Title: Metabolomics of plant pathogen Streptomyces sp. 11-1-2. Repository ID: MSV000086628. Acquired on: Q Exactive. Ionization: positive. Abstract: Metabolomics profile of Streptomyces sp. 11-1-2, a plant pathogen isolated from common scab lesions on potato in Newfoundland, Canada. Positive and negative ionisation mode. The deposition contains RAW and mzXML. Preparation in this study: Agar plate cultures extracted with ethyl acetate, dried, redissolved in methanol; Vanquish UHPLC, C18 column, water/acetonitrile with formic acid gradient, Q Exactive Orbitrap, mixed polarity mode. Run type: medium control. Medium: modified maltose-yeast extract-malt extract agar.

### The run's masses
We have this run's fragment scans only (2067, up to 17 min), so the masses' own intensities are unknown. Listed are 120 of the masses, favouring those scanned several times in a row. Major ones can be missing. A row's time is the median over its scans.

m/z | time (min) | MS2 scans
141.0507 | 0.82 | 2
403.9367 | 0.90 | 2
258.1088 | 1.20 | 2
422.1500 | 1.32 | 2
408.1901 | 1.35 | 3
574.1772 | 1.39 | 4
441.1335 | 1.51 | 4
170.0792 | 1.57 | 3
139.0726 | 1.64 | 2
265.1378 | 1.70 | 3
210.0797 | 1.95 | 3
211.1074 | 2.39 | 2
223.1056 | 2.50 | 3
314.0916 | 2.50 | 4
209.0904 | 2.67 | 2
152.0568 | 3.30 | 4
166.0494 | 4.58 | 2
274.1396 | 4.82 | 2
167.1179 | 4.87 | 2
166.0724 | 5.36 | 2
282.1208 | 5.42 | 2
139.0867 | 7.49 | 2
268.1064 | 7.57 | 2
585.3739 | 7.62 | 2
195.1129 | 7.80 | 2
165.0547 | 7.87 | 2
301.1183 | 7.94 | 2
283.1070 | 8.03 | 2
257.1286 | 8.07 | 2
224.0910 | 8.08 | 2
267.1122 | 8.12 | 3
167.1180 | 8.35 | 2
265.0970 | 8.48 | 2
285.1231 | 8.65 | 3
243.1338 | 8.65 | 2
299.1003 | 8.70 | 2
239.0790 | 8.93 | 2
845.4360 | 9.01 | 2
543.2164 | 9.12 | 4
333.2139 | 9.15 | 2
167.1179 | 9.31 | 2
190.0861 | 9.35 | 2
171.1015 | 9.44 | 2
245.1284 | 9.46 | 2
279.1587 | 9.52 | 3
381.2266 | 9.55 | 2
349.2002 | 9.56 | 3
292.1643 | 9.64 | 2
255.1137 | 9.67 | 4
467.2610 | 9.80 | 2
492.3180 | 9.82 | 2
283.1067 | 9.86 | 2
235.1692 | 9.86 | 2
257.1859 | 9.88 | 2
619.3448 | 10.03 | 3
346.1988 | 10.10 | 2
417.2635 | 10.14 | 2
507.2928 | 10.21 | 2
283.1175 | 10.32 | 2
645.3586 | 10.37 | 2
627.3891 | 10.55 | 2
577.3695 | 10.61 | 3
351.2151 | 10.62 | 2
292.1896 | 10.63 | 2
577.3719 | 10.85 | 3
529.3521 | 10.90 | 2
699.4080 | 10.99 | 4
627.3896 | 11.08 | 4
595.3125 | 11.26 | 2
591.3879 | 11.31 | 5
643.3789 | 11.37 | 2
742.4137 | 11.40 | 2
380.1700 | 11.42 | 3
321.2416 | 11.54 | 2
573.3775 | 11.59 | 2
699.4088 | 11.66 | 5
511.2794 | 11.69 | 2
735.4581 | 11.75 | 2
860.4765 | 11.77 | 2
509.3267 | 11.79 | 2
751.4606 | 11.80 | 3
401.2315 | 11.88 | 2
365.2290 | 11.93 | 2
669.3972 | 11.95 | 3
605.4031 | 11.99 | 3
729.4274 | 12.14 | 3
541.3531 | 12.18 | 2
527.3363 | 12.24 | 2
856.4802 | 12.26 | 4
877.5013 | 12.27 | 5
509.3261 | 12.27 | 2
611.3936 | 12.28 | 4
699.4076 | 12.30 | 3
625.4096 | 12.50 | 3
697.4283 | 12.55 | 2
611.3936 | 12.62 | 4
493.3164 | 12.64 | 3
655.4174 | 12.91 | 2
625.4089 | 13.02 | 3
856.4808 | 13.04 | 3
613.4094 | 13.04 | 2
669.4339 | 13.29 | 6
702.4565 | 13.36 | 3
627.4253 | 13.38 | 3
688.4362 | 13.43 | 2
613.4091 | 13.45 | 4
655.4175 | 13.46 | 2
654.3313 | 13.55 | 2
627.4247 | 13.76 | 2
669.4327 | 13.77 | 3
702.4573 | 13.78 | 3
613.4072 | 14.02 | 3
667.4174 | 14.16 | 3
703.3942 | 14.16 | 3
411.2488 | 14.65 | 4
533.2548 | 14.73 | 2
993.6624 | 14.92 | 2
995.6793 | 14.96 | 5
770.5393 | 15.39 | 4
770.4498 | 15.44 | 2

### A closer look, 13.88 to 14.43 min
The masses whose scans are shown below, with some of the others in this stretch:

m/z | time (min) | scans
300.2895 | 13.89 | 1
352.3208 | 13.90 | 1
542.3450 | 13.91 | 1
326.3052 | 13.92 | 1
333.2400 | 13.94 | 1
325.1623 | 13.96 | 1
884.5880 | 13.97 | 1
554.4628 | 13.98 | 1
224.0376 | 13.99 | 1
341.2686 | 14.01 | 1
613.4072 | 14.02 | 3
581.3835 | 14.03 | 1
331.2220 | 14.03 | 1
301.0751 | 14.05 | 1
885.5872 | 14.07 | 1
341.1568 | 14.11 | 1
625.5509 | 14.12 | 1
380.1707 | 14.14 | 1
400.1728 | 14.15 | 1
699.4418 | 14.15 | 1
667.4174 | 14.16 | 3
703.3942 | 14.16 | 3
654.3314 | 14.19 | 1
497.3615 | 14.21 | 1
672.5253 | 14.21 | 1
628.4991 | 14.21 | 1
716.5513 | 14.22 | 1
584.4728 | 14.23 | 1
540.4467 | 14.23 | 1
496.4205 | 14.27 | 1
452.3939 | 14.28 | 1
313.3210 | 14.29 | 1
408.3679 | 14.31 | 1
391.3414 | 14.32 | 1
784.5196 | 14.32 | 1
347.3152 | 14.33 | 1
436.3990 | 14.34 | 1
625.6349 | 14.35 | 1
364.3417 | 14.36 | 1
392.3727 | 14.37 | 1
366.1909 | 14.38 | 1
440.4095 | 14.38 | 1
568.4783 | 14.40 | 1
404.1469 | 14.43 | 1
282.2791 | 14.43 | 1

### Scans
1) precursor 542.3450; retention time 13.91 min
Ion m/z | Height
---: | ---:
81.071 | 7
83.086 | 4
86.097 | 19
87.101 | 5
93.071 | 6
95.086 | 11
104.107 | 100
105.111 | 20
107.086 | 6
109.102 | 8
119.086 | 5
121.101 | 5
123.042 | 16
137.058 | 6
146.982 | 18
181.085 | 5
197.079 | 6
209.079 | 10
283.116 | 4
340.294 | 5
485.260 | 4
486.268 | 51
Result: Fragments with one fitting formula: 121.101 C9H13+, 107.086 C8H11+, 104.107 C5H14NO+, 86.097 C5H12N+. Possible markers: 104.107 (choline), 86.097 (leucine or isoleucine immonium). No confident formula. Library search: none.

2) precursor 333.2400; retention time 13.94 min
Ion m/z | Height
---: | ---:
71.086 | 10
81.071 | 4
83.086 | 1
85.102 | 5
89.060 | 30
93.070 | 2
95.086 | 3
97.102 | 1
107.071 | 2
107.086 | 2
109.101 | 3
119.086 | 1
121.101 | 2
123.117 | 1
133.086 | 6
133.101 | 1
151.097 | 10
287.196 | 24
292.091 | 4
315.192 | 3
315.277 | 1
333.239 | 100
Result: Fragments with one fitting formula: 151.097 C6H15O4+, 133.086 C6H13O3+, 121.101 C9H13+, 109.101 C8H13+, 107.086 C8H11+, 107.071 C4H11O3+, 95.086 C7H11+, 93.070 C7H9+, 89.060 C4H9O2+, 85.102 C6H13+, 81.071 C6H9+. Possible markers: 133.086 (polyethylene glycol unit), 89.060 (polyethylene glycol unit). No confident formula. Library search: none.

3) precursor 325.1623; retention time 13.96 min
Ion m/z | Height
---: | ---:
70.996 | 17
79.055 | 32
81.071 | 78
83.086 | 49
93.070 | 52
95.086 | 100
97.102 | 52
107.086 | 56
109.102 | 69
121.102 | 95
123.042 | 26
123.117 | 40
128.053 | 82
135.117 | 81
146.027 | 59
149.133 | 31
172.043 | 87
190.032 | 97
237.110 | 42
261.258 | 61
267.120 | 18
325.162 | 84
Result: Fragments with one fitting formula: 149.133 C11H17+, 135.117 C10H15+, 123.117 C9H15+, 121.102 C9H13+, 109.102 C8H13+, 107.086 C8H11+, 97.102 C7H13+, 95.086 C7H11+, 93.070 C7H9+, 83.086 C6H11+, 81.071 C6H9+, 79.055 C6H7+. No confident formula. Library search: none.

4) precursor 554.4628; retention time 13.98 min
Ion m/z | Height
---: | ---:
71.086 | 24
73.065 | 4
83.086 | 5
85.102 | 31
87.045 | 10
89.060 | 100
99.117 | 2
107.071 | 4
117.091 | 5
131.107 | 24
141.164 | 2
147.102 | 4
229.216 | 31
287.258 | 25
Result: Tentatively CCCCCCCCCCCCCCCOCCOCCOCCOCCOCCOCCOCCO or a related isomer (C29H60O8, [M+NH4]+). (p = 0.50). Class: Organooxygen compounds.
Annotated peaks:
  m/z 71.086 C5H11+
  m/z 73.065 C4H9O+
  m/z 83.086 C6H11+
  m/z 85.102 C6H13+
  m/z 87.045 C4H7O2+
  m/z 107.071 C4H11O3+
  m/z 117.091 C6H13O2+
  m/z 131.107 C7H15O2+
  m/z 147.102 C7H15O3+
  m/z 229.216 C14H29O2+
  m/z 287.258 C17H35O3+

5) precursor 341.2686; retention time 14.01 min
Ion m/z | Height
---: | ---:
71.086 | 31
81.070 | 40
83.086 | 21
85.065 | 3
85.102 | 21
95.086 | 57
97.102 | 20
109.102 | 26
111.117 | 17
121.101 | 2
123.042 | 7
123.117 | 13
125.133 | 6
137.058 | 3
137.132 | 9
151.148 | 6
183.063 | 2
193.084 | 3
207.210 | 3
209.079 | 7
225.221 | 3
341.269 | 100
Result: Composition C20H37O4+; not identified further. (p = 0.99).
Annotated peaks:
  m/z 71.086 C5H11+
  m/z 81.070 C6H9+
  m/z 83.086 C6H11+
  m/z 85.065 C5H9O+
  m/z 85.102 C6H13+
  m/z 95.086 C7H11+
  m/z 97.102 C7H13+
  m/z 109.102 C8H13+
  m/z 111.117 C8H15+
  m/z 121.101 C9H13+
  m/z 123.117 C9H15+
  m/z 125.133 C9H17+
  m/z 137.132 C10H17+
  m/z 151.148 C11H19+
  m/z 207.210 C15H27+
  m/z 225.221 C15H29O+
  m/z 341.269 precursor

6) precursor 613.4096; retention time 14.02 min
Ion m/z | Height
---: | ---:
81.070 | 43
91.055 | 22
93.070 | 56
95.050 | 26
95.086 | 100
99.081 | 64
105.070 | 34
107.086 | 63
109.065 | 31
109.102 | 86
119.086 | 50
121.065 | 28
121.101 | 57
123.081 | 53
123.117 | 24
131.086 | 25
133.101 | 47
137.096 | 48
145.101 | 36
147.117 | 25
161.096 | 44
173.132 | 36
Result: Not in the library, but it fragments like carbenoxolone (CC1(C(=O)O)CCC2(C)CCC3(C)C(=CC(=O)C4C5(C)CCC(OC(=O)CCC(=O)O)C(C)(C)C5CCC43C)C2C1) offset by +42.0470 = +C3H6. That gives C37H56O7 ([M+H]+). The scaffold is a hypothesis.
Annotated peaks:
  m/z 81.070 C6H9+
  m/z 91.055 C7H7+
  m/z 93.070 C7H9+
  m/z 95.050 C6H7O+
  m/z 95.086 C7H11+
  m/z 105.070 C8H9+
  m/z 107.086 C8H11+
  m/z 109.065 C7H9O+
  m/z 109.102 C8H13+
  m/z 119.086 C9H11+
  m/z 121.065 C8H9O+
  m/z 121.101 C9H13+
  m/z 123.081 C8H11O+
  m/z 123.117 C9H15+
  m/z 131.086 C10H11+
  m/z 133.101 C10H13+
  m/z 137.096 C9H13O+
  m/z 145.101 C11H13+
  m/z 147.117 C11H15+
  m/z 161.096 C11H13O+
  m/z 173.132 C13H17+

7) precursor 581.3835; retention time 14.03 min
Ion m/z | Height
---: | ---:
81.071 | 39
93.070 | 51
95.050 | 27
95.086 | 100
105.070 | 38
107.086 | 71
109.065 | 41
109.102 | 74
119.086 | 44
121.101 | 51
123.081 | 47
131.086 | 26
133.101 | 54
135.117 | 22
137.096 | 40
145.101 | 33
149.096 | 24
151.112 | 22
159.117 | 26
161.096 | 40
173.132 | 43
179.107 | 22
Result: Best ion formula, uncertain: C36H53O6+. (p = 0.79).
Annotated peaks:
  m/z 81.071 C6H9+
  m/z 93.070 C7H9+
  m/z 95.050 C6H7O+
  m/z 95.086 C7H11+
  m/z 105.070 C8H9+
  m/z 107.086 C8H11+
  m/z 109.065 C7H9O+
  m/z 109.102 C8H13+
  m/z 119.086 C9H11+
  m/z 121.101 C9H13+
  m/z 123.081 C8H11O+
  m/z 131.086 C10H11+
  m/z 133.101 C10H13+
  m/z 135.117 C10H15+
  m/z 137.096 C9H13O+
  m/z 145.101 C11H13+
  m/z 149.096 C10H13O+
  m/z 151.112 C10H15O+
  m/z 159.117 C12H15+
  m/z 161.096 C11H13O+
  m/z 173.132 C13H17+
  m/z 179.107 C11H15O2+

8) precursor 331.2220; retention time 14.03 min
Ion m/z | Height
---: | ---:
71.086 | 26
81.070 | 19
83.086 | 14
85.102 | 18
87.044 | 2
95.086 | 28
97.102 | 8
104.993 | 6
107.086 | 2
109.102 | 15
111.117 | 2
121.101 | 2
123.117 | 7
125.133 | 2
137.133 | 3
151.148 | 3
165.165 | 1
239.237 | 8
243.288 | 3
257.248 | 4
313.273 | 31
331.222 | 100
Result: Fragments with one fitting formula: 137.133 C10H17+, 125.133 C9H17+, 123.117 C9H15+, 121.101 C9H13+, 111.117 C8H15+, 109.102 C8H13+, 107.086 C8H11+, 97.102 C7H13+, 95.086 C7H11+, 87.044 C4H7O2+, 85.102 C6H13+, 83.086 C6H11+, 81.070 C6H9+, 71.086 C5H11+. No confident formula. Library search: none.

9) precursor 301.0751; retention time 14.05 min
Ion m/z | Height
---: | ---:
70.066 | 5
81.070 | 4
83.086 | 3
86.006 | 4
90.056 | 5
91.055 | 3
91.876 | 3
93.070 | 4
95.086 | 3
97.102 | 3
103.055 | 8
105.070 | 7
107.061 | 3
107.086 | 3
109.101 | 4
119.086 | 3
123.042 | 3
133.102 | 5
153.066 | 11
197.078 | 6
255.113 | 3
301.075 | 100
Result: Tentative formulas, best first: C14H13N4O2S+, score 0.62; C8H14N4NaO7+, score 0.13. Top candidate: [M+H]+ of C14H12N4O2S. Under C14H13N4O2S+: assigned ions: 153.066 C7H9N2O2+, 107.061 C6H7N2+, 105.070 C8H9+, 103.055 C8H7+, 93.070 C7H9+, 91.055 C7H7+, 86.006 C3H4NS+, 81.070 C6H9+, 70.066 C4H8N+. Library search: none.

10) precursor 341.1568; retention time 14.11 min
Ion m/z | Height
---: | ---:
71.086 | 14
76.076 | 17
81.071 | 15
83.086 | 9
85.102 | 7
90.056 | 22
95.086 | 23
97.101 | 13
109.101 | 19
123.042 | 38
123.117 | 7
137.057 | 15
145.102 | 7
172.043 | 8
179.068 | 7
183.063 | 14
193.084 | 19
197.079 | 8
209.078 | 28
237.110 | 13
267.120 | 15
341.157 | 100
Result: Best ion formula, uncertain: C15H26NaO7+. The call may need more than this one scan. (p = 0.66).
Annotated peaks:
  m/z 71.086 C5H11+
  m/z 81.071 C6H9+
  m/z 83.086 C6H11+
  m/z 85.102 C6H13+
  m/z 95.086 C7H11+
  m/z 97.101 C7H13+
  m/z 109.101 C8H13+
  m/z 123.042 C5H8NaO2+
  m/z 123.117 C9H15+
  m/z 137.057 C6H10NaO2+
  m/z 145.102 C11H13+
  m/z 179.068 C8H12NaO3+
  m/z 183.063 C7H12NaO4+
  m/z 193.084 C9H14NaO3+
  m/z 197.079 C8H14NaO4+
  m/z 209.078 C9H14NaO4+
  m/z 237.110 C11H18NaO4+
  m/z 267.120 C12H20NaO5+
  m/z 341.157 precursor

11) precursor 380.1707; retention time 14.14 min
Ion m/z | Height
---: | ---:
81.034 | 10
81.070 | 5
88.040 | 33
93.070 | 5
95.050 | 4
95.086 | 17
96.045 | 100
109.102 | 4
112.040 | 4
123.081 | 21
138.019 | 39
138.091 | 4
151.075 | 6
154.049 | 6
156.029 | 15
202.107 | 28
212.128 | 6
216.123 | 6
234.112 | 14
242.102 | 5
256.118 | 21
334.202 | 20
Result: Composition C19H26NO7+; not identified further. (p = 1.00).
Annotated peaks:
  m/z 81.034 C5H5O+
  m/z 81.070 C6H9+
  m/z 88.040 C3H6NO2+
  m/z 93.070 C7H9+
  m/z 95.050 C6H7O+
  m/z 95.086 C7H11+
  m/z 96.045 C5H6NO+
  m/z 112.040 C5H6NO2+
  m/z 123.081 C8H11O+
  m/z 138.019 C6H4NO3+
  m/z 151.075 C9H11O2+
  m/z 154.049 C7H8NO3+
  m/z 156.029 C6H6NO4+
  m/z 202.107 C9H16NO4+
  m/z 212.128 C11H18NO3+
  m/z 216.123 C10H18NO4+
  m/z 234.112 C13H16NO3+
  m/z 242.102 C11H16NO5+
  m/z 256.118 C12H18NO5+

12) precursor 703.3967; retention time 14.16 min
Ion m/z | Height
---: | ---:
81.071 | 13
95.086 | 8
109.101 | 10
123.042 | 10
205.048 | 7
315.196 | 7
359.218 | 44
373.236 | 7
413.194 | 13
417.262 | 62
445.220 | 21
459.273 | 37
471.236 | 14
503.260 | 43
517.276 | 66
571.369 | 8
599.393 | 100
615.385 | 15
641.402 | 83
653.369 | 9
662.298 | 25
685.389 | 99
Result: Formula C44H53F3O4 ([M+H]+), rings plus double bonds: 17. No structure assigned.
Annotated peaks:
  m/z 81.071 C6H9+
  m/z 95.086 C7H11+
  m/z 109.101 C8H13+
  m/z 123.042 C5H6F3+
  m/z 205.048 C9H8F3O2+
  m/z 445.220 C26H31F2O4+
  m/z 471.236 C28H33F2O4+
  m/z 503.260 C32H36FO4+
  m/z 517.276 C33H38FO4+
  m/z 641.402 C42H54FO4+
  m/z 685.389 C44H52F3O3+

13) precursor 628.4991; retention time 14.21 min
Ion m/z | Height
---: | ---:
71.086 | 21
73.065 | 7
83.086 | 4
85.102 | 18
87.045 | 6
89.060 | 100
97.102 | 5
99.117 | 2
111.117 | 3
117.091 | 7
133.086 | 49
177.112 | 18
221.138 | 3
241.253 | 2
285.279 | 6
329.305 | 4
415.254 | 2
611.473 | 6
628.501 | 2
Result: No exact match. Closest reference: Polidocanol, CCCCCCCCCCCCOCCOCCOCCOCCOCCOCCOCCOCCOCCO ([M+NH4]+ 600.4681), shifted by +28.0313 (+C2H4). Formula C32H66O10, [M+NH4]+. Suggests C2H4 more (chain two carbons longer, or two methyls).
Annotated peaks:
  m/z 71.086 C5H11+
  m/z 73.065 C4H9O+
  m/z 83.086 C6H11+
  m/z 85.102 C6H13+
  m/z 87.045 C4H7O2+
  m/z 89.060 C4H9O2+
  m/z 97.102 C7H13+
  m/z 99.117 C7H15+
  m/z 111.117 C8H15+
  m/z 117.091 C6H13O2+
  m/z 133.086 C6H13O3+
  m/z 177.112 C8H17O4+
  m/z 221.138 C10H21O5+
  m/z 241.253 C16H33O+
  m/z 285.279 C18H37O2+
  m/z 329.305 C20H41O3+
  m/z 415.254 C18H39O10+
  m/z 611.473 C32H67O10+
  m/z 628.501 precursor

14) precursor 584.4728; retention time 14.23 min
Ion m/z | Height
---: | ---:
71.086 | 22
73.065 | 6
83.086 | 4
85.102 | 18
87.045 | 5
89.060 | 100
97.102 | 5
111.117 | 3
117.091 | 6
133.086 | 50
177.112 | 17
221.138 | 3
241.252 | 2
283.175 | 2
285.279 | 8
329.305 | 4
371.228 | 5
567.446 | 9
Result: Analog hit: Polidocanol | CCCCCCCCCCCCOCCOCCOCCOCCOCCOCCOCCOCCOCCO | [M+NH4]+ | delta -15.9949 | -O. Ion C30H66NO9+, neutral C30H62O9. Probably one oxygen fewer (a deoxy form); the site is not known. The link is tentative.
Annotated peaks:
  m/z 71.086 C5H11+
  m/z 73.065 C4H9O+
  m/z 83.086 C6H11+
  m/z 85.102 C6H13+
  m/z 87.045 C4H7O2+
  m/z 89.060 C4H9O2+
  m/z 97.102 C7H13+
  m/z 111.117 C8H15+
  m/z 117.091 C6H13O2+
  m/z 133.086 C6H13O3+
  m/z 177.112 C8H17O4+
  m/z 221.138 C10H21O5+
  m/z 241.252 C16H33O+
  m/z 283.175 C12H27O7+
  m/z 285.279 C18H37O2+
  m/z 371.228 C16H35O9+
  m/z 567.446 C30H63O9+

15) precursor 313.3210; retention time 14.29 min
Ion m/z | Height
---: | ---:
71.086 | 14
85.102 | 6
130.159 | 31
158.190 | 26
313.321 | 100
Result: Tentatively 1-decyl-3-octylurea, CCCCCCCCCCNC(=O)NCCCCCCCC or a related isomer (C19H40N2O, [M+H]+). (p = 0.51). Class: Organic carbonic acids and derivatives.
Annotated peaks:
  m/z 71.086 C5H11+
  m/z 85.102 C6H13+
  m/z 130.159 C8H20N+
  m/z 158.190 C10H24N+
  m/z 313.321 precursor

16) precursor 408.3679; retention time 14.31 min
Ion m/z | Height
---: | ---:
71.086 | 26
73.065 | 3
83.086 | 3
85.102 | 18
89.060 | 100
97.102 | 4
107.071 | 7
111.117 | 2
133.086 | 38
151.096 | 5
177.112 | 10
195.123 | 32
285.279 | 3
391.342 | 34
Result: Tentatively 2-[2-[2-(2-tetradecoxyethoxy)ethoxy]ethoxy]ethanol, CCCCCCCCCCCCCCOCCOCCOCCOCCO or a related isomer (C22H46O5, [M+NH4]+). (p = 0.69). Class: Organooxygen compounds.
Annotated peaks:
  m/z 71.086 C5H11+
  m/z 85.102 C6H13+
  m/z 107.071 C4H11O3+
  m/z 151.096 C6H15O4+
  m/z 195.123 C8H19O5+
  m/z 391.342 C22H47O5+

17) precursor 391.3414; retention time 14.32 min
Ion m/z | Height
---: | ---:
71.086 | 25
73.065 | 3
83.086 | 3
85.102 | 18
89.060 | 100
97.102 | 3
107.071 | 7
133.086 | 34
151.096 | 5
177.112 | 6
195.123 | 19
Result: Appears at about the same time as scan 16, and together they fit one molecule, C22H46O5, as [M+NH4]+ there and [M+H]+ here. So this ion is probably C22H47O5+.
Annotated peaks:
  m/z 71.086 C5H11+
  m/z 85.102 C6H13+
  m/z 107.071 C4H11O3+
  m/z 151.096 C6H15O4+
  m/z 195.123 C8H19O5+

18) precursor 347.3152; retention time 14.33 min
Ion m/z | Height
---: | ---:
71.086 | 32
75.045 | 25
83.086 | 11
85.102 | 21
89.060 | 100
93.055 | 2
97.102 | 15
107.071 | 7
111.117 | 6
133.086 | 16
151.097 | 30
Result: Composition C20H43O4+; not identified further. (p = 1.00). Class: Organooxygen compounds.
Annotated peaks:
  m/z 71.086 C5H11+
  m/z 75.045 C3H7O2+
  m/z 83.086 C6H11+
  m/z 85.102 C6H13+
  m/z 97.102 C7H13+
  m/z 107.071 C4H11O3+
  m/z 111.117 C8H15+
  m/z 151.097 C6H15O4+

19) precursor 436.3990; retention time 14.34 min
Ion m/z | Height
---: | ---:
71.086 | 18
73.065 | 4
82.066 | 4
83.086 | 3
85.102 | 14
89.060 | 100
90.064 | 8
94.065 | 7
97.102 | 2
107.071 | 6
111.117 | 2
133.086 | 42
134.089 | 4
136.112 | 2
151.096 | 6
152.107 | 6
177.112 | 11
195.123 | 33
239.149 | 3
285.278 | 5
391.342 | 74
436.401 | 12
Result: C24H54NO5+; most likely C24H50O5 as [M+NH4]+. No structure assigned. (p = 0.81).
Annotated peaks:
  m/z 71.086 C5H11+
  m/z 85.102 C6H13+
  m/z 107.071 C4H11O3+
  m/z 151.096 C6H15O4+
  m/z 152.107 C9H14NO+
  m/z 195.123 C8H19O5+
  m/z 391.342 C22H47O5+
  m/z 436.401 precursor
Structure candidates for C24H50O5 [M+NH4]+, most likely first:
  2-[2-[2-(2-hexadecoxyethoxy)ethoxy]ethoxy]ethanol, CCCCCCCCCCCCCCCCOCCOCCOCCOCCO: 0.50
  other: 0.50

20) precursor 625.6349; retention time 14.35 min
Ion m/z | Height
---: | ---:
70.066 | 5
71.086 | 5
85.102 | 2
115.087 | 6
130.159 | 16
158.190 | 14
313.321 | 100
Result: Appears at about the same time as scan 15, and together they fit one molecule, C19H40N2O, as [M+H]+ there and [2M+H]+ here. That would make the ion C38H81N4O2+.
Annotated peaks:
  m/z 70.066 C4H8N+
  m/z 71.086 C5H11+
  m/z 115.087 C5H11N2O+
  m/z 130.159 C8H20N+
  m/z 158.190 C10H24N+
  m/z 313.321 C19H41N2O+

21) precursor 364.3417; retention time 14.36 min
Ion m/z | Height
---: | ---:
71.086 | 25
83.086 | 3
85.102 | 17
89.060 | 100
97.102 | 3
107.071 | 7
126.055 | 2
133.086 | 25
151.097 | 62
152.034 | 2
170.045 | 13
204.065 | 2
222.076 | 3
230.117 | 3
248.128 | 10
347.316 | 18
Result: Tentatively 2-[2-(2-tetradecoxyethoxy)ethoxy]ethanol, CCCCCCCCCCCCCCOCCOCCOCCO or a related isomer (C20H42O4, [M+NH4]+). (p = 0.60). Class: Organooxygen compounds.
Annotated peaks:
  m/z 71.086 C5H11+
  m/z 85.102 C6H13+
  m/z 107.071 C4H11O3+
  m/z 151.097 C6H15O4+
  m/z 347.316 C20H43O4+

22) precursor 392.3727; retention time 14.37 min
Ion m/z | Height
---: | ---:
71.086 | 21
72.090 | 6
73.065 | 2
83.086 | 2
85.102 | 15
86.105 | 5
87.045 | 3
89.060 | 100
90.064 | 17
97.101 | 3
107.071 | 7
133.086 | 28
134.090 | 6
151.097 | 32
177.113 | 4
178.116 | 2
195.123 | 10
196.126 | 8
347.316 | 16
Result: C22H50NO4+; most likely C22H46O4 as [M+NH4]+. No structure assigned. (p = 0.95). Class: Organooxygen compounds.
Annotated peaks:
  m/z 71.086 C5H11+
  m/z 85.102 C6H13+
  m/z 107.071 C4H11O3+
  m/z 151.097 C6H15O4+
  m/z 347.316 C20H43O4+
Structure candidates for C22H46O4 [M+NH4]+, most likely first:
  2-[2-(2-hexadecoxyethoxy)ethoxy]ethanol, CCCCCCCCCCCCCCCCOCCOCCOCCO: 0.50
  other: 0.50

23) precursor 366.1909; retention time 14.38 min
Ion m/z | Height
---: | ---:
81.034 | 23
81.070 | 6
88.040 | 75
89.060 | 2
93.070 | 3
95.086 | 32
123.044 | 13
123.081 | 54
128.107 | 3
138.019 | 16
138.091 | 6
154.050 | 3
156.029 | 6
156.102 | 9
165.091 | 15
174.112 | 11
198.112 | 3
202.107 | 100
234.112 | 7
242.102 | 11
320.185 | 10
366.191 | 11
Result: Composition C19H28NO6+; not identified further. (p = 0.99).
Annotated peaks:
  m/z 81.034 C5H5O+
  m/z 81.070 C6H9+
  m/z 88.040 C3H6NO2+
  m/z 95.086 C7H11+
  m/z 123.044 C7H7O2+
  m/z 123.081 C8H11O+
  m/z 138.019 C6H4NO3+
  m/z 138.091 C8H12NO+
  m/z 156.029 C6H6NO4+
  m/z 156.102 C8H14NO2+
  m/z 165.091 C10H13O2+
  m/z 174.112 C8H16NO3+
  m/z 202.107 C9H16NO4+
  m/z 234.112 C13H16NO3+
  m/z 242.102 C11H16NO5+
  m/z 320.185 C18H26NO4+
  m/z 366.191 precursor

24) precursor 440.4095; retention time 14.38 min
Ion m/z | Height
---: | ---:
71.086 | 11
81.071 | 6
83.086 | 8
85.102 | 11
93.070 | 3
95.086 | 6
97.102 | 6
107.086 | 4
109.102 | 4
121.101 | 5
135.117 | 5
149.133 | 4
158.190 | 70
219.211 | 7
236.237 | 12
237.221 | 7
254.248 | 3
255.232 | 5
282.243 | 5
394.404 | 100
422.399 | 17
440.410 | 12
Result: C27H54NO3+; most likely C27H53NO3 as [M+H]+. No structure assigned. (p = 0.99). Class: Fatty Acyls.
Annotated peaks:
  m/z 71.086 C5H11+
  m/z 81.071 C6H9+
  m/z 83.086 C6H11+
  m/z 85.102 C6H13+
  m/z 95.086 C7H11+
  m/z 97.102 C7H13+
  m/z 121.101 C9H13+
  m/z 135.117 C10H15+
  m/z 158.190 C10H24N+
  m/z 219.211 C16H27+
  m/z 236.237 C16H30N+
  m/z 237.221 C16H29O+
  m/z 255.232 C16H31O2+
  m/z 282.243 C17H32NO2+
  m/z 394.404 C26H52NO+
  m/z 422.399 C27H52NO2+
  m/z 440.410 precursor

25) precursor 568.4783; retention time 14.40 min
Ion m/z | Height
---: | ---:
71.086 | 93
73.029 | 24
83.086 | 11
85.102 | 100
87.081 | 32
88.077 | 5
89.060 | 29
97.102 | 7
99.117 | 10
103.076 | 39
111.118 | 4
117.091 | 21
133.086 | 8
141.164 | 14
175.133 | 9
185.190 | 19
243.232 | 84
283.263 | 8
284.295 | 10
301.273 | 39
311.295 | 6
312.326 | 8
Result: Tentatively CCCCCCCCCCCCOCC(C)OCC(C)OCC(C)OCC(C)OCCOCCOCCO or a related isomer (C30H62O8, [M+NH4]+). (p = 0.50). Class: Organooxygen compounds.
Annotated peaks:
  m/z 71.086 C5H11+
  m/z 73.029 C3H5O2+
  m/z 83.086 C6H11+
  m/z 85.102 C6H13+
  m/z 87.081 C5H11O+
  m/z 97.102 C7H13+
  m/z 99.117 C7H15+
  m/z 103.076 C5H11O2+
  m/z 111.118 C8H15+
  m/z 117.091 C6H13O2+
  m/z 141.164 C10H21+
  m/z 175.133 C9H19O3+
  m/z 185.190 C12H25O+
  m/z 243.232 C15H31O2+
  m/z 283.263 C18H35O2+
  m/z 284.295 C18H38NO+
  m/z 301.273 C18H37O3+
  m/z 311.295 C20H39O2+
  m/z 312.326 C20H42NO+

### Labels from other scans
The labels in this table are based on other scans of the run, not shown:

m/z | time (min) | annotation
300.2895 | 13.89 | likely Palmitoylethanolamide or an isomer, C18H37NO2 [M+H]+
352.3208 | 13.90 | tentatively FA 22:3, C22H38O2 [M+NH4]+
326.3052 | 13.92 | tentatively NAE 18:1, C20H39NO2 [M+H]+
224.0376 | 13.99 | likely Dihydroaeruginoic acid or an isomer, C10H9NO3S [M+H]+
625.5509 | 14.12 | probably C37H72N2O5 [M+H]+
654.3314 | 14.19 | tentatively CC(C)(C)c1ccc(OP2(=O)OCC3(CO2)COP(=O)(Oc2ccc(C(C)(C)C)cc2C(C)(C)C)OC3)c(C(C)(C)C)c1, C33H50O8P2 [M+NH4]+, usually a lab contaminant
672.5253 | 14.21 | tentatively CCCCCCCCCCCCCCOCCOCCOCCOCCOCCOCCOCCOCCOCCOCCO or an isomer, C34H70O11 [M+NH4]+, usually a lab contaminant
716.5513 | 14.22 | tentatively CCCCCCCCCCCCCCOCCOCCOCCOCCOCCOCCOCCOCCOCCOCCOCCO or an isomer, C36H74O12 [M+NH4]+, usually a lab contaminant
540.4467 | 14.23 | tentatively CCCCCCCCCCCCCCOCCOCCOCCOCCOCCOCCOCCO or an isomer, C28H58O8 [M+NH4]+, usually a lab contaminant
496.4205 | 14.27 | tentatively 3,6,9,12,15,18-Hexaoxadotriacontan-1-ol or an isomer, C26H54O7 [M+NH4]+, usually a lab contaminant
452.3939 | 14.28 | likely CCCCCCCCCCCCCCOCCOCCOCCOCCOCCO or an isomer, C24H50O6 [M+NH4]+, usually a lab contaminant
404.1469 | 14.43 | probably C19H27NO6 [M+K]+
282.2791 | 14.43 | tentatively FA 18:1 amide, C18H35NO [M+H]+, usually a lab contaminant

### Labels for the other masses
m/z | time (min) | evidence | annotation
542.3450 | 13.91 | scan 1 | unknown
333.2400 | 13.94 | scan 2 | unknown
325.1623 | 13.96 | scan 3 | unknown
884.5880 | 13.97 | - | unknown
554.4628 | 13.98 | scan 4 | tentatively CCCCCCCCCCCCCCCOCCOCCOCCOCCOCCOCCOCCO or an isomer, C29H60O8 [M+NH4]+, usually a lab contaminant
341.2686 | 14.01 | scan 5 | C20H37O4+
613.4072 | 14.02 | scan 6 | probably C37H56O7 [M+H]+
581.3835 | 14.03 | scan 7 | tentatively C36H53O6+
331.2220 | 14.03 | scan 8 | unknown
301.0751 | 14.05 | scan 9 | unknown
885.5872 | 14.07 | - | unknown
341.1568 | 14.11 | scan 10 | tentatively C15H26NaO7+
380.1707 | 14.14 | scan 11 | C19H26NO7+
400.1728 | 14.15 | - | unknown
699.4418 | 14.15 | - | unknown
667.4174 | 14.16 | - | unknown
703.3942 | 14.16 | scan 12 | probably C44H53F3O4 [M+H]+
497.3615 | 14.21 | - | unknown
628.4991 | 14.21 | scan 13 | probably C32H66O10 [M+NH4]+, in a PEG-type series, so probably a contaminant
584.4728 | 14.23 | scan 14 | probably C30H62O9 [M+NH4]+, in a PEG-type series, so probably a contaminant
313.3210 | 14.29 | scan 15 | tentatively 1-decyl-3-octylurea or an isomer, C19H40N2O [M+H]+, usually a lab contaminant
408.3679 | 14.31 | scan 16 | tentatively 2-[2-[2-(2-tetradecoxyethoxy)ethoxy]ethoxy]ethanol or an isomer, C22H46O5 [M+NH4]+, usually a lab contaminant
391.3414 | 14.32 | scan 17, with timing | probably [M+H]+ of the molecule that gives 408.3679 (C22H46O5), usually a lab contaminant
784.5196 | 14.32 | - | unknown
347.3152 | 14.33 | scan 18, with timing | probably [M+H]+ of the molecule that gives 364.3417 (tentatively 2-[2-(2-tetradecoxyethoxy)ethoxy]ethanol or an isomer), usually a lab contaminant
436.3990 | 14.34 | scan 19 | probably C24H50O5 [M+NH4]+
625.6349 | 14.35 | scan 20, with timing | probably [2M+H]+ of the molecule that gives 313.3210 (tentatively 1-decyl-3-octylurea or an isomer), usually a lab contaminant
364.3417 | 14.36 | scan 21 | tentatively 2-[2-(2-tetradecoxyethoxy)ethoxy]ethanol or an isomer, C20H42O4 [M+NH4]+, usually a lab contaminant
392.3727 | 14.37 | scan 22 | probably C22H46O4 [M+NH4]+
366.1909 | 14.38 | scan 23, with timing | probably [M+H]+ of the molecule that gives 404.1469 (C19H27NO6)
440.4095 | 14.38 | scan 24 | probably C27H53NO3 [M+H]+
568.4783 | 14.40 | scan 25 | tentatively CCCCCCCCCCCCOCC(C)OCC(C)OCC(C)OCC(C)OCCOCCOCCO or an isomer, C30H62O8 [M+NH4]+, usually a lab contaminant

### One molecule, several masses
- At 14.29 min, 2 masses probably come from one molecule, tentatively 1-decyl-3-octylurea or an isomer (C19H40N2O), usually a lab contaminant: 313.3210 [M+H]+ and 625.6349 [2M+H]+.
- At 14.31 min, 2 masses probably come from one molecule, tentatively 2-[2-[2-(2-tetradecoxyethoxy)ethoxy]ethoxy]ethanol or an isomer (C22H46O5), usually a lab contaminant: 408.3679 [M+NH4]+ and 391.3414 [M+H]+.
- At 14.36 min, 2 masses probably come from one molecule, tentatively 2-[2-(2-tetradecoxyethoxy)ethoxy]ethanol or an isomer (C20H42O4), usually a lab contaminant: 364.3417 [M+NH4]+ and 347.3152 [M+H]+.
- At 14.43 min, 2 masses probably come from one molecule, C19H27NO6: 404.1469 [M+K]+ and 366.1909 [M+H]+.